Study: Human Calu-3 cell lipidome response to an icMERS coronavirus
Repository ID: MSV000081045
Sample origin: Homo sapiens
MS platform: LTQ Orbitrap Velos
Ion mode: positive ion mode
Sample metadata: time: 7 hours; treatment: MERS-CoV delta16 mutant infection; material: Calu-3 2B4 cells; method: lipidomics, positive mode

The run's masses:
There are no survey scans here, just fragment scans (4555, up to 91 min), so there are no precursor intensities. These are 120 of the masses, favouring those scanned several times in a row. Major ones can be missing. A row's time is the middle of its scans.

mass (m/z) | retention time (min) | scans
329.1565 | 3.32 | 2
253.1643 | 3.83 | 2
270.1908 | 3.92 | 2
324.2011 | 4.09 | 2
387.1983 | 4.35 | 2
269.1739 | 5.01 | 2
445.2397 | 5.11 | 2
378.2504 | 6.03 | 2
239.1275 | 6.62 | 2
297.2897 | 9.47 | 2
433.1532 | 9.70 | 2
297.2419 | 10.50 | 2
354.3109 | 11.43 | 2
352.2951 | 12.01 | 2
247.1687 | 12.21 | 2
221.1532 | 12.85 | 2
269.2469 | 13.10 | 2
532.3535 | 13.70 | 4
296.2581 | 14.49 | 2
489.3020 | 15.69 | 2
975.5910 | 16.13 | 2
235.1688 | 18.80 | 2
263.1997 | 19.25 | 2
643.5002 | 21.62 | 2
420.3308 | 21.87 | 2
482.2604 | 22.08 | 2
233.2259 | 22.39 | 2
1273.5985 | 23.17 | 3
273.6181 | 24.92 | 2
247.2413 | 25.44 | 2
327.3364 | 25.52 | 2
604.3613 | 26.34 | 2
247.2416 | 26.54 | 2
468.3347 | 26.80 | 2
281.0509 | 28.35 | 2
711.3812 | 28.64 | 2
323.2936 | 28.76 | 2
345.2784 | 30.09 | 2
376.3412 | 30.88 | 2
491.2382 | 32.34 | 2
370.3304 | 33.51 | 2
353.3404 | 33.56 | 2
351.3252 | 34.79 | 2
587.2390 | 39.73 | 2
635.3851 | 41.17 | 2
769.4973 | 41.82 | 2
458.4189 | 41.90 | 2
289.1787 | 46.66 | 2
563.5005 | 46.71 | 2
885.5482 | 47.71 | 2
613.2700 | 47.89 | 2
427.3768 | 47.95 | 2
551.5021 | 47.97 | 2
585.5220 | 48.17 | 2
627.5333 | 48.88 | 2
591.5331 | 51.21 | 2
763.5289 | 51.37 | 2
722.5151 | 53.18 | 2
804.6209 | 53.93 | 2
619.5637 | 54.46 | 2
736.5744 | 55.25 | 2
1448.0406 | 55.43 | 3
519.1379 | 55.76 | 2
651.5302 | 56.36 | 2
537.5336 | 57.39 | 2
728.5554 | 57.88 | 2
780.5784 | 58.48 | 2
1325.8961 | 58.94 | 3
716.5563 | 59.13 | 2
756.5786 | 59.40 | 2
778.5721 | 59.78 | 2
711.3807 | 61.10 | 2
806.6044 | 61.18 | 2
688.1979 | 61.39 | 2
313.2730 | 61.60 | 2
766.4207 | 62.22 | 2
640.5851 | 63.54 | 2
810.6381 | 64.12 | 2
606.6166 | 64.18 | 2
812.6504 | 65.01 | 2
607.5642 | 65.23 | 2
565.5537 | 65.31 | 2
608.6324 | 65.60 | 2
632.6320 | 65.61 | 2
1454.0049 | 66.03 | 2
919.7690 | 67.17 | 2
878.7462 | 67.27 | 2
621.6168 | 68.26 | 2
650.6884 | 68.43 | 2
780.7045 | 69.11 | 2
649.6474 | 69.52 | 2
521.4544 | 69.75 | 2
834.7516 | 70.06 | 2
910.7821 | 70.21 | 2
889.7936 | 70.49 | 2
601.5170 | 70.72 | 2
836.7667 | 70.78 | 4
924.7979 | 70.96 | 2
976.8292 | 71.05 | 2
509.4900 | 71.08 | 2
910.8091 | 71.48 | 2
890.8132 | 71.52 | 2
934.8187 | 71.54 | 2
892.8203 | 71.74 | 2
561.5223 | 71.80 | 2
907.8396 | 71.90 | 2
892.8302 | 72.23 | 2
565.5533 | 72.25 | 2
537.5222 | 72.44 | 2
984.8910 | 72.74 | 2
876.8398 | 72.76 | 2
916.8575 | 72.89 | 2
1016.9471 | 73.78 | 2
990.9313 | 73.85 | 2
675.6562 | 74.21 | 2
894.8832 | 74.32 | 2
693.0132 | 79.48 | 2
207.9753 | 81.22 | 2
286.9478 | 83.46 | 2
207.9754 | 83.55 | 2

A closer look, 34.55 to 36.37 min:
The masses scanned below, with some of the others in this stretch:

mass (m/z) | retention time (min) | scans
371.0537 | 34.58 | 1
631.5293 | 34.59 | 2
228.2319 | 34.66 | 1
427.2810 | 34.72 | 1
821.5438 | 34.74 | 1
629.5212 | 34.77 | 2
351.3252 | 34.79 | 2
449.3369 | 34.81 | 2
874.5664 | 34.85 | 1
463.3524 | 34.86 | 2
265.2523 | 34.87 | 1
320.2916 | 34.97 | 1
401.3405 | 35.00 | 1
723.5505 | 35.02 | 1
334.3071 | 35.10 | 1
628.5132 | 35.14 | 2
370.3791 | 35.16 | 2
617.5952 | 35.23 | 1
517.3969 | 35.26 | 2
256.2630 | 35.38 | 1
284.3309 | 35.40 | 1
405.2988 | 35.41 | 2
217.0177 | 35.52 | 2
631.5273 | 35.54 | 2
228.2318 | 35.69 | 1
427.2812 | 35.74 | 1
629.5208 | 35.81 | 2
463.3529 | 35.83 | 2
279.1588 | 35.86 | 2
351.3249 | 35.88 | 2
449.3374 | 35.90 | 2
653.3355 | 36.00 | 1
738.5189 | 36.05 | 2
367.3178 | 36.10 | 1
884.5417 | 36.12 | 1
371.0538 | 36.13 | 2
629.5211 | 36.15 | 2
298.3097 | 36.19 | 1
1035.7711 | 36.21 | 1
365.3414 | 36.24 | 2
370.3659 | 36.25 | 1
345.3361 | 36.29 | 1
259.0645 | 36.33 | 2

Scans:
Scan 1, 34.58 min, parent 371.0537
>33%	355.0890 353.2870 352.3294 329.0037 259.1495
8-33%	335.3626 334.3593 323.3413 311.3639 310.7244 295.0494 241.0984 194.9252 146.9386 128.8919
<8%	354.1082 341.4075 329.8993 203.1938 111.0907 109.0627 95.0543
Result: Likely metal adduct ion. A better scan would help confirm this. Confidence 0.76.

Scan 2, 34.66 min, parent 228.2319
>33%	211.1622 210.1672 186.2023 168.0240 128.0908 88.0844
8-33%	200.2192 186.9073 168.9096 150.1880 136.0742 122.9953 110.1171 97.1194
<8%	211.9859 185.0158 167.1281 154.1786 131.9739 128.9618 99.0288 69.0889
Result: Best ion formula, uncertain: C14H30NO+. A better scan would help confirm this. Much of the strong signal is not assigned to this ion.

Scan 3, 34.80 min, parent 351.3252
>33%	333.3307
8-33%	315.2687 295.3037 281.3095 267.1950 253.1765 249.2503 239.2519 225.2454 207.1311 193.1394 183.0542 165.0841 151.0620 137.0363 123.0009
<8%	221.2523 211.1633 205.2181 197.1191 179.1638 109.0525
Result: Ion formula C23H43O2+; adduct and structure open. A better scan would help confirm this. Much of the strong signal is not assigned to this ion.

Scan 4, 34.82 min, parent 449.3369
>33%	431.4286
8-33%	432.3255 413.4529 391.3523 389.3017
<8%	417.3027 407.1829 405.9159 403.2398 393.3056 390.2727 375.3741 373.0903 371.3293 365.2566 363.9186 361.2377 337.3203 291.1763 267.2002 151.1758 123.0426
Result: Best ion formula, uncertain: C26H45N2O4+. A better scan would help confirm this. Much of the strong signal is not assigned to this ion.

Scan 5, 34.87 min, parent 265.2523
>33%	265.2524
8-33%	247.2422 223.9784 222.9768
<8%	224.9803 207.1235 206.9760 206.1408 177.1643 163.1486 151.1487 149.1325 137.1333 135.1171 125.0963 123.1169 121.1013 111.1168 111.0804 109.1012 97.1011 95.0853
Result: Ion formula C18H33O+; adduct and structure open. Confidence 1.00. Class: Fatty Acyls.
Fragment ions:
- 95.0853: C7H11+
- 97.1011: C7H13+
- 109.1012: C8H13+
- 111.0804: C7H11O+
- 111.1168: C8H15+
- 121.1013: C9H13+
- 123.1169: C9H15+
- 125.0963: C8H13O+
- 135.1171: C10H15+
- 137.1333: C10H17+
- 149.1325: C11H17+
- 151.1487: C11H19+
- 163.1486: C12H19+
- 177.1643: C13H21+ (loss of C5H12O)
- 247.2422: C18H31+ (loss of H2O)
- 265.2524: C18H33O+ (precursor)

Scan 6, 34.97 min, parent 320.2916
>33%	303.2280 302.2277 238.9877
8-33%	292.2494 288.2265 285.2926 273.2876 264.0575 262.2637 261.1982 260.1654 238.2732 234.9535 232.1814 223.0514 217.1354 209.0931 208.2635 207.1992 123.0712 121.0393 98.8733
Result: Best ion formula, uncertain: C19H39NNaO+. Another ion of the same compound would help confirm this. Much of the strong signal is not assigned to this ion.

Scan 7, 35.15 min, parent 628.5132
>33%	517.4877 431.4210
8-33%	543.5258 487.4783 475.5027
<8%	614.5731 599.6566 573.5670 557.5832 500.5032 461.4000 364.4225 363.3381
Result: Likely inorganic or metal-containing ion. A better scan would help confirm this. Confidence 0.78.

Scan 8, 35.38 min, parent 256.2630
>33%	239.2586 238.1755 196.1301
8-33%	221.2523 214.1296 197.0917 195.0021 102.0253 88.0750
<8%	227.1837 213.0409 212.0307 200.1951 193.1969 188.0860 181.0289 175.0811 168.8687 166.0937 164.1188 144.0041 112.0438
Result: Best ion formula, uncertain: C16H34NO+. A better scan would help confirm this. Much of the strong signal is not assigned to this ion.

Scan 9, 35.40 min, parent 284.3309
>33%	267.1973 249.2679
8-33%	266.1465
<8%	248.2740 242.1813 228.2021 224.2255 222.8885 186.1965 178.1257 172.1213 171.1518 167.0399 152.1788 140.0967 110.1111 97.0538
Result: Best ion formula, uncertain: C19H42N+. Much of the strong signal is not assigned to this ion.

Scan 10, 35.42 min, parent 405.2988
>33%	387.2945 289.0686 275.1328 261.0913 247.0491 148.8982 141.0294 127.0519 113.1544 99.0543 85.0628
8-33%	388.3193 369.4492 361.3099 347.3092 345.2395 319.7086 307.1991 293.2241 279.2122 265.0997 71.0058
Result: Best ion formula, uncertain: C25H41O4+. A better scan would help confirm this. Much of the strong signal is not assigned to this ion.

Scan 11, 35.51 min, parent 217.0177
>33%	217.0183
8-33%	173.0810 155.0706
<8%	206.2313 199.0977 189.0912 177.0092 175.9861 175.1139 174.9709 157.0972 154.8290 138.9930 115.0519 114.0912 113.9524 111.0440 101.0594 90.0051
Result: Unassigned.

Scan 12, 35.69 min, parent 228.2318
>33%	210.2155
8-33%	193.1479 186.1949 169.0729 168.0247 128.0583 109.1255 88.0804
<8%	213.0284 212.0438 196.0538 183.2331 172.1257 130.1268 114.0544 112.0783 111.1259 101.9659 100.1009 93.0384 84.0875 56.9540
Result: Best ion formula, uncertain: C14H30NO+. A better scan would help confirm this. Much of the strong signal is not assigned to this ion.

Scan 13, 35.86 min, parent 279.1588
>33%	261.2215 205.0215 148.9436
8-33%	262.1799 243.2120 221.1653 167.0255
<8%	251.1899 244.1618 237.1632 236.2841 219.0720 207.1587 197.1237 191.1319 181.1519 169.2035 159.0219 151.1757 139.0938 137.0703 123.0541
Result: Ion formula C16H23O4+; adduct and structure open. A better scan would help confirm this. Much of the strong signal is not assigned to this ion.

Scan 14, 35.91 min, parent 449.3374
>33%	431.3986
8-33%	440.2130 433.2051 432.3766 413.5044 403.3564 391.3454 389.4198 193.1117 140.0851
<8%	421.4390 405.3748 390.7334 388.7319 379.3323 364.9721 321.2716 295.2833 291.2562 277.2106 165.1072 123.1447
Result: Best ion formula, uncertain: C26H45N2O4+. A better scan would help confirm this. Much of the strong signal is not assigned to this ion.

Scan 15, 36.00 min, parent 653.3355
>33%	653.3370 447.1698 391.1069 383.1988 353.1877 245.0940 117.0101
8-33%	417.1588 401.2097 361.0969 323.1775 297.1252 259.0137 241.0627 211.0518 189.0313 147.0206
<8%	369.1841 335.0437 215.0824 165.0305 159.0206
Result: Best ion formula, uncertain: C34H55O8P2+. Confidence 0.57.
Fragment ions:
- 147.0206: C5H8O3P+
- 159.0206: C6H8O3P+
- 189.0313: C7H10O4P+
- 211.0518: C10H12O3P+
- 241.0627: C11H14O4P+
- 245.0940: C11H18O4P+
- 259.0137: C6H13O7P2+
- 297.1252: C15H22O4P+
- 323.1775: C18H28O3P+
- 335.0437: C12H17O7P2+
- 353.1877: C19H30O4P+
- 361.0969: C15H23O6P2+
- 369.1841: C19H30O5P+
- 383.1988: C20H32O5P+
- 391.1069: C16H25O7P2+
- 417.1588: C19H31O6P2+
- 447.1698: C20H33O7P2+
- 653.3370: C34H55O8P2+ (precursor)

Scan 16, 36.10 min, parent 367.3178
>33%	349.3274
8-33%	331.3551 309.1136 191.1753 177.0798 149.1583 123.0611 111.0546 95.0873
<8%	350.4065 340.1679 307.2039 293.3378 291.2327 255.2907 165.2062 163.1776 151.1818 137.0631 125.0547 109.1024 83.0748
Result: Best ion formula, uncertain: C21H44NaO3+. Another ion of the same compound would help confirm this.

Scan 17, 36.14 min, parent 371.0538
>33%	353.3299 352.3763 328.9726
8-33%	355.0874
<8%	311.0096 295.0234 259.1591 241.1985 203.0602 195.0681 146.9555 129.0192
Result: Likely metal adduct ion. A better scan would help confirm this. Confidence 0.76.

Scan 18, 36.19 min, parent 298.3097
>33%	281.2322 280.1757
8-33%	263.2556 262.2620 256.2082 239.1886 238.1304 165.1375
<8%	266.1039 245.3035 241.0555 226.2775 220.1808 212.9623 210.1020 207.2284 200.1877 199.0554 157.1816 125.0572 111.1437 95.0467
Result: Best ion formula, uncertain: C19H40NO+. Much of the strong signal is not assigned to this ion.

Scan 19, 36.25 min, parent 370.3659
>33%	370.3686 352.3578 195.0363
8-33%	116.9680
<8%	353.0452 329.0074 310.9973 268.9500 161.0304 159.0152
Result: Best ion formula, uncertain: C23H48NO2+. A better scan would help confirm this. Much of the strong signal is not assigned to this ion.

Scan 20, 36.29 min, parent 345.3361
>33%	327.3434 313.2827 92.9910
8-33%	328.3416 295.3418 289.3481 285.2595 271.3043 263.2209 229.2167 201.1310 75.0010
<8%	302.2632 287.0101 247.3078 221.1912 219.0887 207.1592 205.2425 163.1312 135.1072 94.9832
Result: Best ion formula, uncertain: C21H45O3+. A better scan would help confirm this. Much of the strong signal is not assigned to this ion.

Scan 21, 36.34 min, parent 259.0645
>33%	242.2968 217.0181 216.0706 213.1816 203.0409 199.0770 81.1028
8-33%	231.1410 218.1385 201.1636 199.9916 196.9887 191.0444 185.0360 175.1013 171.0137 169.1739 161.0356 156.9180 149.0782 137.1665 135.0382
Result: Neutral losses: C3H6 to 217.0181, C3H9N to 199.9916.

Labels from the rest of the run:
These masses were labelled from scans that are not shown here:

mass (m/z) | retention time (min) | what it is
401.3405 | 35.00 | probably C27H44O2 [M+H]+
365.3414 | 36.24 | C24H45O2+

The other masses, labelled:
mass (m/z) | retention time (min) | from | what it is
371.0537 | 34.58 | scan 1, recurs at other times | probably a metal adduct ion (perhaps background, or a peak's tail)
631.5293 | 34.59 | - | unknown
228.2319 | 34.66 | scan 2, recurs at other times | tentatively C14H30NO+ (the spectrum may be mixed) (perhaps background, or a peak's tail)
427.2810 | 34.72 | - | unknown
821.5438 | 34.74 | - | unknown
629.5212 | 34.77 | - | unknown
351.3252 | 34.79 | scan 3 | probably C23H43O2+ (the spectrum may be mixed)
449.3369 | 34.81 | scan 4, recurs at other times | tentatively C26H45N2O4+ (the spectrum may be mixed) (perhaps background, or a peak's tail)
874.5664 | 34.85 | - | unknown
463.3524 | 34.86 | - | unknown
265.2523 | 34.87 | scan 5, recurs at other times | C18H33O+ (perhaps background, or a peak's tail)
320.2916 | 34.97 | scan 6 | tentatively C19H39NNaO+ (the spectrum may be mixed)
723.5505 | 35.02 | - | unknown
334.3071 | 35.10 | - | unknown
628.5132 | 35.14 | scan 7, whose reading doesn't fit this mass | unknown
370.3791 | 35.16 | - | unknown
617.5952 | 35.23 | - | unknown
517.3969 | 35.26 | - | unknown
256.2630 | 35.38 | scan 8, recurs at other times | tentatively C16H34NO+ (the spectrum may be mixed) (perhaps background, or a peak's tail)
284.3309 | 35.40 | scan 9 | tentatively C19H42N+ (the spectrum may be mixed)
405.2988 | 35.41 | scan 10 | tentatively C25H41O4+ (the spectrum may be mixed)
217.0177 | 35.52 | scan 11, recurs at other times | unknown (perhaps background, or a peak's tail)
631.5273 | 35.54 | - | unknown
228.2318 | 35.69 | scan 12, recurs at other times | tentatively C14H30NO+ (the spectrum may be mixed) (perhaps background, or a peak's tail)
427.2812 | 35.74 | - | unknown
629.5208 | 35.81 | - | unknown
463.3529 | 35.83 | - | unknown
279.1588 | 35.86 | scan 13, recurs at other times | probably C16H23O4+ (the spectrum may be mixed) (perhaps background, or a peak's tail)
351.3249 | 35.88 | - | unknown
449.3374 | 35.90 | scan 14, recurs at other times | tentatively C26H45N2O4+ (the spectrum may be mixed) (perhaps background, or a peak's tail)
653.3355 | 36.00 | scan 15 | tentatively C34H55O8P2+
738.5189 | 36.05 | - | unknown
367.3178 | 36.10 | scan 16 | tentatively C21H44NaO3+
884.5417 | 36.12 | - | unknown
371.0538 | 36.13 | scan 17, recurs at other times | probably a metal adduct ion (perhaps background, or a peak's tail)
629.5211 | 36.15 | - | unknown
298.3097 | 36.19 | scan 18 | tentatively C19H40NO+ (the spectrum may be mixed)
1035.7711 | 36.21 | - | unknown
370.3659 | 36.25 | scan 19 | tentatively C23H48NO2+ (the spectrum may be mixed)
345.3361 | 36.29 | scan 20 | tentatively C21H45O3+ (the spectrum may be mixed)
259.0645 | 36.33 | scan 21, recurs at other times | unknown (perhaps background, or a peak's tail)